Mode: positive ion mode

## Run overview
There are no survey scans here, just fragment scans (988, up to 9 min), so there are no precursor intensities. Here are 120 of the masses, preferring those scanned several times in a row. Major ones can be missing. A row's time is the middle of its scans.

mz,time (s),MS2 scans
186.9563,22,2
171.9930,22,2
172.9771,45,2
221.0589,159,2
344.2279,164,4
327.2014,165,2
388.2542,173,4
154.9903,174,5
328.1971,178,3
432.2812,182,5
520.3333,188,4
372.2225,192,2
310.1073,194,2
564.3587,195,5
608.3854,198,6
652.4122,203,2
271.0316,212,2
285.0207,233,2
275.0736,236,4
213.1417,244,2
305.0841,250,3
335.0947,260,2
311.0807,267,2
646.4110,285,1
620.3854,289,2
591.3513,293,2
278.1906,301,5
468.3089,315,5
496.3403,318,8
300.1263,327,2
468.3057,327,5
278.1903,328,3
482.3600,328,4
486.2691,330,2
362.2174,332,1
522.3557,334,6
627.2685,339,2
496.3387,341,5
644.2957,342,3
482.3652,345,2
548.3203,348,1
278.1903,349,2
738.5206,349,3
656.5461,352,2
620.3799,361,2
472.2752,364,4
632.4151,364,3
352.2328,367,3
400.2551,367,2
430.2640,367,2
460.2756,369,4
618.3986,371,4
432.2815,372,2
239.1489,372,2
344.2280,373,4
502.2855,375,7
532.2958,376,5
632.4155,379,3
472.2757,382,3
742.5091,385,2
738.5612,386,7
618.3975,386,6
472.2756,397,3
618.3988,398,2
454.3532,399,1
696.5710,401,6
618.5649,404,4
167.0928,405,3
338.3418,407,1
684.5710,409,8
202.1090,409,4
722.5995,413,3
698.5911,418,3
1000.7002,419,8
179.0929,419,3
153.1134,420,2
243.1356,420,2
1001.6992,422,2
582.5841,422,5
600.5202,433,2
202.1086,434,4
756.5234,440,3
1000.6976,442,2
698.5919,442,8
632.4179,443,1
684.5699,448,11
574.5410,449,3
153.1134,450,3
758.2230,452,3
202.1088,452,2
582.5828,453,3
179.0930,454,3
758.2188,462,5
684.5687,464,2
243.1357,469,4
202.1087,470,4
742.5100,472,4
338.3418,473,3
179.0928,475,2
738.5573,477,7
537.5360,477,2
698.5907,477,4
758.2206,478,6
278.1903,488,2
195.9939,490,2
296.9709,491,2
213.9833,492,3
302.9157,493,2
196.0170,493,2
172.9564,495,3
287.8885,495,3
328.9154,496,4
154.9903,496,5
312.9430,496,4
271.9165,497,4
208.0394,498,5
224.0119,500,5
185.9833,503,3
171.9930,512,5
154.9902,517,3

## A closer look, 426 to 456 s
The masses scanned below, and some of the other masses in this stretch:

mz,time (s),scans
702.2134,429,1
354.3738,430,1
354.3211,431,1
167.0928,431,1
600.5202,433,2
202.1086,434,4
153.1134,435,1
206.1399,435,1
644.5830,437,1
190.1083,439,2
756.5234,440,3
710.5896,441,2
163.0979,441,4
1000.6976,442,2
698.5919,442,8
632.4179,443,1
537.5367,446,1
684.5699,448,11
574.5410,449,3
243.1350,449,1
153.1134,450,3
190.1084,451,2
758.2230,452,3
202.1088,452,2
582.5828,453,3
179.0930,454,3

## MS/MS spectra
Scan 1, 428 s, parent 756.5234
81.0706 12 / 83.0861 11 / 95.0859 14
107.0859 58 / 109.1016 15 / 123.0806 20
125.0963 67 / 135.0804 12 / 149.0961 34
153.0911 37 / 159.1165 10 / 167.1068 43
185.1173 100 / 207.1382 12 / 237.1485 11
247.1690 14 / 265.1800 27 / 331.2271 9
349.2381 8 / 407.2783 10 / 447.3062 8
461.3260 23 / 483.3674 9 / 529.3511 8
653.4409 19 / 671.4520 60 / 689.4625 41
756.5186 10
Ion C41H74NO11+, likely [M+NH4]+ of C41H70O11; structure open.
Ranked candidates for C41H70O11 [M+NH4]+: COC1CC(CC2CCC(C)C(C(C)C(=O)O)O2)OC2(OC(C)(C3CCC(C)(C4OC(C5OC(CO)(OC)C(C)CC5C)CC4C)O3)CC2C)C1C 0.08; COCC1(O)OC(C2CC(C)C(C3(C)CCC(C4(C)CC(C)C5(OC(CC6CCC(C)C(C(C)C(=O)O)O6)CC(OC)C5C)O4)O3)O2)C(C)CC1C 0.04; COC(=O)C(C)C1OC(CC2CC(OC)C(C)C3(O2)OC(C)(C2CCC(C)(C4OC(C5OC(O)(CO)C(C)CC5C)CC4C)O2)CC3C)CCC1C (in silico) 0.04; COC1CC(CC(O)CCC(C)C=C(C)C(=O)O)OC2(OC(C)(C3CCC(C)(C4OC(C5OC(OC)(OC)C(C)CC5C)CC4C)O3)CC2C)C1C 0.04; something else 0.80
Peaks: m/z 81.0706 C6H9+; m/z 83.0861 C6H11+; m/z 95.0859 C7H11+; m/z 107.0859 C8H11+; m/z 109.1016 C8H13+; m/z 123.0806 C8H11O+; m/z 125.0963 C8H13O+; m/z 135.0804 C9H11O+; m/z 149.0961 C10H13O+; m/z 153.0911 C9H13O2+; m/z 159.1165 C12H15+; m/z 167.1068 C10H15O2+; m/z 185.1173 C10H17O3+; m/z 207.1382 C13H19O2+; m/z 237.1485 C14H21O3+; m/z 265.1800 C16H25O3+; m/z 331.2271 C21H31O3+; m/z 349.2381 C21H33O4+; m/z 671.4520 C40H63O8+; m/z 689.4625 C40H65O9+

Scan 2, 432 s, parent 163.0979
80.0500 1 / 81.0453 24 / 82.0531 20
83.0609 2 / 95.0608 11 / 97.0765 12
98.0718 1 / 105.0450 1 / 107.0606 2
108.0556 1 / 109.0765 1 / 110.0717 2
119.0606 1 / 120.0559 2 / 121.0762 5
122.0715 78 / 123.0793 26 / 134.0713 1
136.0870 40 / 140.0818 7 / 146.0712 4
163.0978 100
Ion formula C8H11N4+; adduct and structure open.
Peaks: m/z 81.0453 C4H5N2+ loss of C4H6N2; m/z 95.0608 C5H7N2+ loss of C3H4N2; m/z 97.0765 C5H9N2+ loss of C3H2N2; m/z 121.0762 C7H9N2+ loss of CH2N2; m/z 122.0715 C6H8N3+ loss of C2H3N; m/z 123.0793 C6H9N3+•; m/z 136.0870 C7H10N3+ loss of HCN; m/z 146.0712 C8H8N3+ loss of NH3; m/z 163.0978 C8H11N4+ (precursor)

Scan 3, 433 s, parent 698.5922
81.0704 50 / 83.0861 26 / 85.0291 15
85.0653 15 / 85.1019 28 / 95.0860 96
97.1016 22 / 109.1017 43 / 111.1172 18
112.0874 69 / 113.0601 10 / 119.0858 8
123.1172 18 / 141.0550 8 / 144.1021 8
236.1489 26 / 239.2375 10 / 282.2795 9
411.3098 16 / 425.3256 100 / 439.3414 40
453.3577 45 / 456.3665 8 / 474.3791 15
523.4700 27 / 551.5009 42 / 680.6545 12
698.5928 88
Level 3: DGTS 31:0 | C41H79NO7 | [M+H]+.
Peaks: m/z 81.0704 C6H9+; m/z 83.0861 C6H11+; m/z 85.0291 C4H5O2+; m/z 85.0653 C5H9O+; m/z 85.1019 C6H13+; m/z 95.0860 C7H11+; m/z 97.1016 C7H13+; m/z 109.1017 C8H13+; m/z 111.1172 C8H15+; m/z 113.0601 C6H9O2+; m/z 119.0858 C9H11+; m/z 123.1172 C9H15+; m/z 141.0550 C7H9O3+; m/z 144.1021 C7H14NO2+; m/z 239.2375 C16H31O+; m/z 282.2795 C18H36NO+; m/z 453.3577 C27H49O5+; m/z 474.3791 C26H52NO6+; m/z 698.5928 C41H80NO7+ (precursor)

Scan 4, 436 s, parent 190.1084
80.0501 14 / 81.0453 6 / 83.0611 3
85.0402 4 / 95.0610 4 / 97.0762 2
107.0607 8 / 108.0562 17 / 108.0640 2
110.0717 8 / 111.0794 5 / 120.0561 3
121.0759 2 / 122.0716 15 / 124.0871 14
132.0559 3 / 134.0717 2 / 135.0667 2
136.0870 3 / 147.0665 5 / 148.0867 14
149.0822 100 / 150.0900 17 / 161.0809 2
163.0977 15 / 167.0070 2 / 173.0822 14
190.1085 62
Ion formula C9H12N5+; adduct and structure open.
Peaks: m/z 80.0501 C5H6N+; m/z 81.0453 C4H5N2+; m/z 107.0607 C6H7N2+ loss of C3H5N3; m/z 108.0562 C5H6N3+ loss of C4H6N2; m/z 110.0717 C5H8N3+ loss of C4H4N2; m/z 122.0716 C6H8N3+ loss of C3H4N2; m/z 124.0871 C6H10N3+ loss of C3H2N2; m/z 147.0665 C7H7N4+ loss of C2H5N; m/z 148.0867 C8H10N3+ loss of CH2N2; m/z 149.0822 C7H9N4+ loss of C2H3N; m/z 150.0900 C7H10N4+•; m/z 163.0977 C8H11N4+ loss of HCN; m/z 173.0822 C9H9N4+ loss of NH3; m/z 190.1085 C9H12N5+ (precursor)

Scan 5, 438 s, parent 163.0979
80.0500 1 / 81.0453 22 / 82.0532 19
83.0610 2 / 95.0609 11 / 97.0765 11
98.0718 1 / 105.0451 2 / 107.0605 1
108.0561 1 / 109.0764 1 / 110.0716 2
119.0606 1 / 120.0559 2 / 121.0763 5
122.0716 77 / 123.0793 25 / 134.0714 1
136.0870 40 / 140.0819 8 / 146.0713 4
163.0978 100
Ion formula C8H11N4+; adduct and structure open.
Peaks: m/z 81.0453 C4H5N2+ loss of C4H6N2; m/z 95.0609 C5H7N2+ loss of C3H4N2; m/z 97.0765 C5H9N2+ loss of C3H2N2; m/z 121.0763 C7H9N2+ loss of CH2N2; m/z 122.0716 C6H8N3+ loss of C2H3N; m/z 123.0793 C6H9N3+•; m/z 136.0870 C7H10N3+ loss of HCN; m/z 146.0713 C8H8N3+ loss of NH3; m/z 163.0978 C8H11N4+ (precursor)

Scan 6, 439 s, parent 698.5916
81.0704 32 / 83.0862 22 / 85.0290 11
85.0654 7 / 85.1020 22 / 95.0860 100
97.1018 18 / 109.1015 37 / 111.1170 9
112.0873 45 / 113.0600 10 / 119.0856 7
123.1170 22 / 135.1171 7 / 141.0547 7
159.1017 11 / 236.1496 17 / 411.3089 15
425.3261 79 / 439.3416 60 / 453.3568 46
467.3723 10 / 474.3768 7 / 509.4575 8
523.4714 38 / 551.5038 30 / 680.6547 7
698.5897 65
[M+H]+ of DGTS 31:0, C41H79NO7 (rule-based lipid annotation).
Peaks: m/z 81.0704 C6H9+; m/z 83.0862 C6H11+; m/z 85.0290 C4H5O2+; m/z 85.0654 C5H9O+; m/z 85.1020 C6H13+; m/z 95.0860 C7H11+; m/z 97.1018 C7H13+; m/z 109.1015 C8H13+; m/z 111.1170 C8H15+; m/z 113.0600 C6H9O2+; m/z 119.0856 C9H11+; m/z 123.1170 C9H15+; m/z 135.1171 C10H15+; m/z 141.0547 C7H9O3+; m/z 159.1017 C8H15O3+; m/z 236.1496 C10H22NO5+; m/z 425.3261 C25H45O5+; m/z 509.4575 C32H61O4+; m/z 551.5038 C35H67O4+; m/z 698.5897 C41H80NO7+ (precursor)

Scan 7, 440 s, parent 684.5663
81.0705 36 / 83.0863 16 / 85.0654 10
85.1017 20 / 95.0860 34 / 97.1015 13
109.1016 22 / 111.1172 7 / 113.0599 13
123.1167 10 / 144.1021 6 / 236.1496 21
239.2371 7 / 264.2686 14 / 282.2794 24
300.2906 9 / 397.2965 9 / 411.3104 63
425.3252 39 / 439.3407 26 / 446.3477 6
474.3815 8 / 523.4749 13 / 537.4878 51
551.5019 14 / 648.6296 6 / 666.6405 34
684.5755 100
Fragments with one fitting formula: 144.1021 C7H14NO2+, 123.1167 C9H15+, 113.0599 C6H9O2+, 111.1172 C8H15+, 109.1016 C8H13+, 97.1015 C7H13+, 95.0860 C7H11+, 85.1017 C6H13+, 85.0654 C5H9O+, 83.0863 C6H11+, 81.0705 C6H9+.

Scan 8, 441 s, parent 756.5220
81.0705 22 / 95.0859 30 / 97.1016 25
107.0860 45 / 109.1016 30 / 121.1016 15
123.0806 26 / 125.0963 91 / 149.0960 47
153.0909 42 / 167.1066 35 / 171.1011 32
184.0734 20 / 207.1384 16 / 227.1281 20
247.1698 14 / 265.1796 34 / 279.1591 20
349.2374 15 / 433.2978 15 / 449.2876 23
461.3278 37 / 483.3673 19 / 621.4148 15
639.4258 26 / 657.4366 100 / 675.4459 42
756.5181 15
Tentatively COCC1(O)OC(C2CC(C)C(C3(C)CCC(C4(C)CC(C)C5(OC(CC6CCC(C)C(C(C)C(=O)O)O6)CC(OC)C5C)O4)O3)O2)C(C)CC1C or a related isomer (C41H70O11, [M+NH4]+).
Peaks: m/z 81.0705 C6H9+; m/z 95.0859 C7H11+; m/z 97.1016 C7H13+; m/z 107.0860 C8H11+; m/z 109.1016 C8H13+; m/z 121.1016 C9H13+; m/z 123.0806 C8H11O+; m/z 125.0963 C8H13O+; m/z 149.0960 C10H13O+; m/z 153.0909 C9H13O2+; m/z 167.1066 C10H15O2+; m/z 207.1384 C13H19O2+; m/z 227.1281 C12H19O4+; m/z 247.1698 C16H23O2+; m/z 279.1591 C16H23O4+; m/z 349.2374 C21H33O4+; m/z 433.2978 C26H41O5+; m/z 461.3278 C28H45O5+; m/z 639.4258 C39H59O7+; m/z 657.4366 C39H61O8+

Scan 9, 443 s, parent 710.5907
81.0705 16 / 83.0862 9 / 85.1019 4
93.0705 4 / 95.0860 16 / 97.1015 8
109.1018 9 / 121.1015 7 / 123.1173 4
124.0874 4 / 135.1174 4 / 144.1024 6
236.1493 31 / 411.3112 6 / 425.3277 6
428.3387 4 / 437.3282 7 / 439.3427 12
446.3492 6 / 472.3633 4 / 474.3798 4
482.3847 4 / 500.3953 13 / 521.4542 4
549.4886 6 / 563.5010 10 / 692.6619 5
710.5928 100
DGTS 32:1, C42H79NO7, [M+H]+; DGTS or DGTA betaine lipid by its class-specific fragments.
Peaks: m/z 81.0705 C6H9+; m/z 83.0862 C6H11+; m/z 85.1019 C6H13+; m/z 93.0705 C7H9+; m/z 95.0860 C7H11+; m/z 97.1015 C7H13+; m/z 109.1018 C8H13+; m/z 121.1015 C9H13+; m/z 123.1173 C9H15+; m/z 135.1174 C10H15+; m/z 144.1024 C7H14NO2+; m/z 236.1493 C10H22NO5+; m/z 411.3112 C24H43O5+; m/z 425.3277 C25H45O5+; m/z 428.3387 C24H46NO5+; m/z 437.3282 C26H45O5+; m/z 439.3427 C26H47O5+; m/z 446.3492 C24H48NO6+; m/z 472.3633 C26H50NO6+; m/z 474.3798 C26H52NO6+; m/z 482.3847 C28H52NO5+; m/z 500.3953 C28H54NO6+; m/z 549.4886 C35H65O4+; m/z 710.5928 C42H80NO7+ (precursor)

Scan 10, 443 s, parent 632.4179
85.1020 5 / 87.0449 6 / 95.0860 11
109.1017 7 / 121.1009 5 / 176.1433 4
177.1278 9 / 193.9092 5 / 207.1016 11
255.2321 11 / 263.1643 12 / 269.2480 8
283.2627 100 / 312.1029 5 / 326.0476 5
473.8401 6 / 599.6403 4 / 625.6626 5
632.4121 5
Fragments with one fitting formula: 109.1017 C8H13+, 95.0860 C7H11+, 87.0449 C4H7O2+.

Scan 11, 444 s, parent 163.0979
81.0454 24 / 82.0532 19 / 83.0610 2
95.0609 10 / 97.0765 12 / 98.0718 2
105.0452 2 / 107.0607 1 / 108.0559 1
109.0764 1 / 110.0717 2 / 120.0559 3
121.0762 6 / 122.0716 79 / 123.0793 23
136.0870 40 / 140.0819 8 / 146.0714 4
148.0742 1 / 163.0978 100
Ion formula C8H11N4+; adduct and structure open.
Peaks: m/z 81.0454 C4H5N2+ loss of C4H6N2; m/z 95.0609 C5H7N2+ loss of C3H4N2; m/z 97.0765 C5H9N2+ loss of C3H2N2; m/z 121.0762 C7H9N2+ loss of CH2N2; m/z 122.0716 C6H8N3+ loss of C2H3N; m/z 123.0793 C6H9N3+•; m/z 136.0870 C7H10N3+ loss of HCN; m/z 146.0714 C8H8N3+ loss of NH3; m/z 163.0978 C8H11N4+ (precursor)

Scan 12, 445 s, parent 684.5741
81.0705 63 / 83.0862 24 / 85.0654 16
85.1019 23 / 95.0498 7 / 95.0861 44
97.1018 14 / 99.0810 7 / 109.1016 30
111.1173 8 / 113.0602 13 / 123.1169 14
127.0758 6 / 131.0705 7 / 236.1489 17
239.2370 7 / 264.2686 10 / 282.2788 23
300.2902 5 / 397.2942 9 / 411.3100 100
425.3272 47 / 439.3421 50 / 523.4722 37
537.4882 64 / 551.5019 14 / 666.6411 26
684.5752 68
[M+H]+ of DGTS 30:0, C40H77NO7 (rule-based lipid annotation).
Peaks: m/z 81.0705 C6H9+; m/z 83.0862 C6H11+; m/z 85.0654 C5H9O+; m/z 85.1019 C6H13+; m/z 95.0498 C6H7O+; m/z 95.0861 C7H11+; m/z 97.1018 C7H13+; m/z 99.0810 C6H11O+; m/z 109.1016 C8H13+; m/z 111.1173 C8H15+; m/z 113.0602 C6H9O2+; m/z 123.1169 C9H15+; m/z 127.0758 C7H11O2+; m/z 131.0705 C6H11O3+; m/z 239.2370 C16H31O+; m/z 264.2686 C18H34N+; m/z 300.2902 C18H38NO2+; m/z 425.3272 C25H45O5+; m/z 439.3421 C26H47O5+; m/z 523.4722 C33H63O4+; m/z 537.4882 C34H65O4+; m/z 684.5752 C40H78NO7+ (precursor)

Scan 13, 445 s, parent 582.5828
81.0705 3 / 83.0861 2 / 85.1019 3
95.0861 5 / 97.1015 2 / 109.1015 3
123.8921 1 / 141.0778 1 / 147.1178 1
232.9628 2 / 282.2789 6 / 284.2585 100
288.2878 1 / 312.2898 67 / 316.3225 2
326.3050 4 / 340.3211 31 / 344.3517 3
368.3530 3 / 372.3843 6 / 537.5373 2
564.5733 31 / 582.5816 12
Ion C37H76NO3+, likely [M+H]+ of C37H75NO3; structure open.
Peaks: m/z 95.0861 C7H11+; m/z 284.2585 C17H34NO2+; m/z 312.2898 C19H38NO2+; m/z 340.3211 C21H42NO2+; m/z 372.3843 C23H50NO2+; m/z 564.5733 C37H74NO2+ loss of H2O; m/z 582.5816 C37H76NO3+ (precursor)

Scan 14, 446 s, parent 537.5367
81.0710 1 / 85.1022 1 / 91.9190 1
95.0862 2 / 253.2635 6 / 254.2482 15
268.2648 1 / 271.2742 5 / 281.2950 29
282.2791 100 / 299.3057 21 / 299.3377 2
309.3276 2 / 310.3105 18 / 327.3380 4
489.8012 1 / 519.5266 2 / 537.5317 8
Ion C34H69N2O2+, likely [M+H]+ of C34H68N2O2; structure open. Likely class: Fatty Acyls.
Peaks: m/z 254.2482 C16H32NO+; m/z 282.2791 C18H36NO+; m/z 299.3057 C18H39N2O+; m/z 310.3105 C20H40NO+; m/z 537.5317 C34H69N2O2+ (precursor)

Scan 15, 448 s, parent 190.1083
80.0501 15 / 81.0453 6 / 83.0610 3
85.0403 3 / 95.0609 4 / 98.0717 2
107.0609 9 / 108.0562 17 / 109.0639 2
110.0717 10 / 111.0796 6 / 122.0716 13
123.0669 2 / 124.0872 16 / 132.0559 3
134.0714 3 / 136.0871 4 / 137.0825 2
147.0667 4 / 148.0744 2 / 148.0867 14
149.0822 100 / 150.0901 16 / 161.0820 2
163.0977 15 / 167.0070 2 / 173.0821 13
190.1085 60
Ion formula C9H12N5+; adduct and structure open.
Peaks: m/z 80.0501 C5H6N+; m/z 81.0453 C4H5N2+; m/z 107.0609 C6H7N2+ loss of C3H5N3; m/z 108.0562 C5H6N3+ loss of C4H6N2; m/z 110.0717 C5H8N3+ loss of C4H4N2; m/z 122.0716 C6H8N3+ loss of C3H4N2; m/z 124.0872 C6H10N3+ loss of C3H2N2; m/z 148.0867 C8H10N3+ loss of CH2N2; m/z 149.0822 C7H9N4+ loss of C2H3N; m/z 150.0901 C7H10N4+•; m/z 163.0977 C8H11N4+ loss of HCN; m/z 173.0821 C9H9N4+ loss of NH3; m/z 190.1085 C9H12N5+ (precursor)

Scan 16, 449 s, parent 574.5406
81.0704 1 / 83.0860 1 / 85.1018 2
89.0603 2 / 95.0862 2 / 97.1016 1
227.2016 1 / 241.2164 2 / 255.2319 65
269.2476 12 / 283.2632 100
Ion C34H72NO5+, likely [M+NH4]+ of C34H68O5; structure open. Likely class: Fatty Acyls.
Ranked candidates for C34H68O5 [M+NH4]+: 2-[2-(2-tetradecoxyethoxy)ethoxy]ethyl tetradecanoate, CCCCCCCCCCCCCCOCCOCCOCCOC(=O)CCCCCCCCCCCCC 0.22; 2-[2-(2-dodecoxyethoxy)ethoxy]ethyl hexadecanoate, CCCCCCCCCCCCCCCC(=O)OCCOCCOCCOCCCCCCCCCCCC 0.13; CCCCCCCCCCCCCCCCCCCCCCCCCCCC(=O)OCCOCCOCCO (in silico) 0.09; something else 0.56
Peaks: m/z 255.2319 C16H31O2+; m/z 269.2476 C17H33O2+; m/z 283.2632 C18H35O2+

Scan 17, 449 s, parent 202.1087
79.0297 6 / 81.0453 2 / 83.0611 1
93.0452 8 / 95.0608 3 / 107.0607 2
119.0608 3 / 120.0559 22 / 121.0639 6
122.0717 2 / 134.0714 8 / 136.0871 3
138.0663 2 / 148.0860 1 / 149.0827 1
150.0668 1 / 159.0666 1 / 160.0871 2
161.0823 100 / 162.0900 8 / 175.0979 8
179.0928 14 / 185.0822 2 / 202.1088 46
Ion formula C10H12N5+; adduct and structure open.
Peaks: m/z 79.0297 C4H3N2+; m/z 93.0452 C5H5N2+; m/z 120.0559 C6H6N3+ loss of C4H6N2; m/z 134.0714 C7H8N3+ loss of C3H4N2; m/z 161.0823 C8H9N4+ loss of C2H3N; m/z 175.0979 C9H11N4+ loss of HCN; m/z 202.1088 C10H12N5+ (precursor)

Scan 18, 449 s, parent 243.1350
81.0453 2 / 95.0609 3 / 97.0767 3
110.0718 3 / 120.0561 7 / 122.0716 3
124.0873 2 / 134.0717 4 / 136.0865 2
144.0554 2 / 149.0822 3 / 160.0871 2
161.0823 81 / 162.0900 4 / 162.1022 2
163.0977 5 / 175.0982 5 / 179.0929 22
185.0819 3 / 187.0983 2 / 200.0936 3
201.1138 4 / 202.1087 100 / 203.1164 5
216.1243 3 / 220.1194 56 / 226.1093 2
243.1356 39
Ion formula C12H15N6+; adduct and structure open. This ion alone may not settle the call.
Peaks: m/z 120.0561 C6H6N3+; m/z 161.0823 C8H9N4+ loss of C4H6N2; m/z 163.0977 C8H11N4+ loss of C4H4N2; m/z 175.0982 C9H11N4+ loss of C3H4N2; m/z 201.1138 C11H13N4+ loss of CH2N2; m/z 202.1087 C10H12N5+ loss of C2H3N; m/z 243.1356 C12H15N6+ (precursor)

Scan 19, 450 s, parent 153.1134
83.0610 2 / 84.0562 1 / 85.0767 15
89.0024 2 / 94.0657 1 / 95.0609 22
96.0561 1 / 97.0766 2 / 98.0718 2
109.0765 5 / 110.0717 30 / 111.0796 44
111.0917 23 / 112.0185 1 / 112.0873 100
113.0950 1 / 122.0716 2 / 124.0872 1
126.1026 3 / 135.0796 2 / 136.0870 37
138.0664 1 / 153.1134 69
Ion formula C7H13N4+; adduct and structure open.
Peaks: m/z 85.0767 C4H9N2+ loss of C3H4N2; m/z 95.0609 C5H7N2+ loss of C2H6N2; m/z 109.0765 C6H9N2+ loss of CH4N2; m/z 110.0717 C5H8N3+ loss of C2H5N; m/z 111.0917 C6H11N2+ loss of CH2N2; m/z 112.0873 C5H10N3+ loss of C2H3N; m/z 136.0870 C7H10N3+ loss of NH3; m/z 153.1134 C7H13N4+ (precursor)

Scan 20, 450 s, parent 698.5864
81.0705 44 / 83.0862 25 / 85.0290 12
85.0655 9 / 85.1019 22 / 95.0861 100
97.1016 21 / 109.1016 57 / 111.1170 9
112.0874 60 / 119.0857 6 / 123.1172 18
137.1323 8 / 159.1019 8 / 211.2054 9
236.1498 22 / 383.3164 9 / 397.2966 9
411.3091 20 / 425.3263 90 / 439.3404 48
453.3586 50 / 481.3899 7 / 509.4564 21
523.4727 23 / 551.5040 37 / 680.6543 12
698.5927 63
Fragments with one fitting formula: 159.1019 C8H15O3+, 123.1172 C9H15+, 119.0857 C9H11+, 112.0874 C5H10N3+, 111.1170 C8H15+, 109.1016 C8H13+, 97.1016 C7H13+, 95.0861 C7H11+, 85.1019 C6H13+, 85.0655 C5H9O+, 85.0290 C4H5O2+, 83.0862 C6H11+, 81.0705 C6H9+.

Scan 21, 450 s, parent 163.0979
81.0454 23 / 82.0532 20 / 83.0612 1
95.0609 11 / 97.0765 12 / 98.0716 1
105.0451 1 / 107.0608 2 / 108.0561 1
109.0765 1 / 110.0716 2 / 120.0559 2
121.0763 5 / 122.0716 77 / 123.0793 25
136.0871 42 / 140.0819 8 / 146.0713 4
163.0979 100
Ion formula C8H11N4+; adduct and structure open.
Peaks: m/z 81.0454 C4H5N2+ loss of C4H6N2; m/z 95.0609 C5H7N2+ loss of C3H4N2; m/z 97.0765 C5H9N2+ loss of C3H2N2; m/z 121.0763 C7H9N2+ loss of CH2N2; m/z 122.0716 C6H8N3+ loss of C2H3N; m/z 123.0793 C6H9N3+•; m/z 136.0871 C7H10N3+ loss of HCN; m/z 146.0713 C8H8N3+ loss of NH3; m/z 163.0979 C8H11N4+ (precursor)

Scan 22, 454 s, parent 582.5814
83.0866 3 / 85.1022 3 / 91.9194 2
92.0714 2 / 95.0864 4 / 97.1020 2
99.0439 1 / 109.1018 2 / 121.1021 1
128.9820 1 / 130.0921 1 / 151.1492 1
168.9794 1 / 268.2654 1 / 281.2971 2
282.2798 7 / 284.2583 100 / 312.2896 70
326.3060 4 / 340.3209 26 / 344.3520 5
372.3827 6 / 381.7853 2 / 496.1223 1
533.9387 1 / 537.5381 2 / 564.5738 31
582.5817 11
Ion formula C37H76NO3+; adduct and structure open.
Peaks: m/z 282.2798 C18H36NO+; m/z 312.2896 C19H38NO2+; m/z 326.3060 C20H40NO2+; m/z 340.3209 C21H42NO2+; m/z 564.5738 C37H74NO2+ loss of H2O; m/z 582.5817 C37H76NO3+ (precursor)

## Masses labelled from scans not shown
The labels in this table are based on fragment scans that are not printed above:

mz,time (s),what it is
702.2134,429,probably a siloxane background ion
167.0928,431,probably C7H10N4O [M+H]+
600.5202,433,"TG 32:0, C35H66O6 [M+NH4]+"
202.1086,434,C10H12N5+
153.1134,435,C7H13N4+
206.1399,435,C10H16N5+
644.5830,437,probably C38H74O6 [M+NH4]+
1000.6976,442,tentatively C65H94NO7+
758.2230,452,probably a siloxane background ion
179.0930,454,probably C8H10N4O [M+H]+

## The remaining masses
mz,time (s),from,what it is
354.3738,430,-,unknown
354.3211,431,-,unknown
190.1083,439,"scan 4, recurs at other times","C9H12N5+ (perhaps background, or a peak's tail)"
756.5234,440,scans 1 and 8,"tentatively COCC1(O)OC(C2CC(C)C(C3(C)CCC(C4(C)CC(C)C5(OC(CC6CCC(C)C(C(C)C(=O)O)O6)CC(OC)C5C)O4)O3)O2)C(C)CC1C or an isomer, C41H70O11 [M+NH4]+"
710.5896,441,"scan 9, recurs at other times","DGTS 32:1, C42H79NO7 [M+H]+ (perhaps background, or a peak's tail)"
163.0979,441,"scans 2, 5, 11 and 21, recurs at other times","C8H11N4+ (perhaps background, or a peak's tail)"
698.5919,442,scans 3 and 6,"DGTS 31:0, C41H79NO7 [M+H]+"
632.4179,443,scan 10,unknown
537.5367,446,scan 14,probably C34H68N2O2 [M+H]+
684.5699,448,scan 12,"DGTS 30:0, C40H77NO7 [M+H]+"
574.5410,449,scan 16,probably C34H68O5 [M+NH4]+
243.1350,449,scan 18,probably C12H15N6+
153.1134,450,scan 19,C7H13N4+
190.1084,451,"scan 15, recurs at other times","C9H12N5+ (perhaps background, or a peak's tail)"
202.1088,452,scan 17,C10H12N5+
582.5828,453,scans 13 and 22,probably C37H75NO3 [M+H]+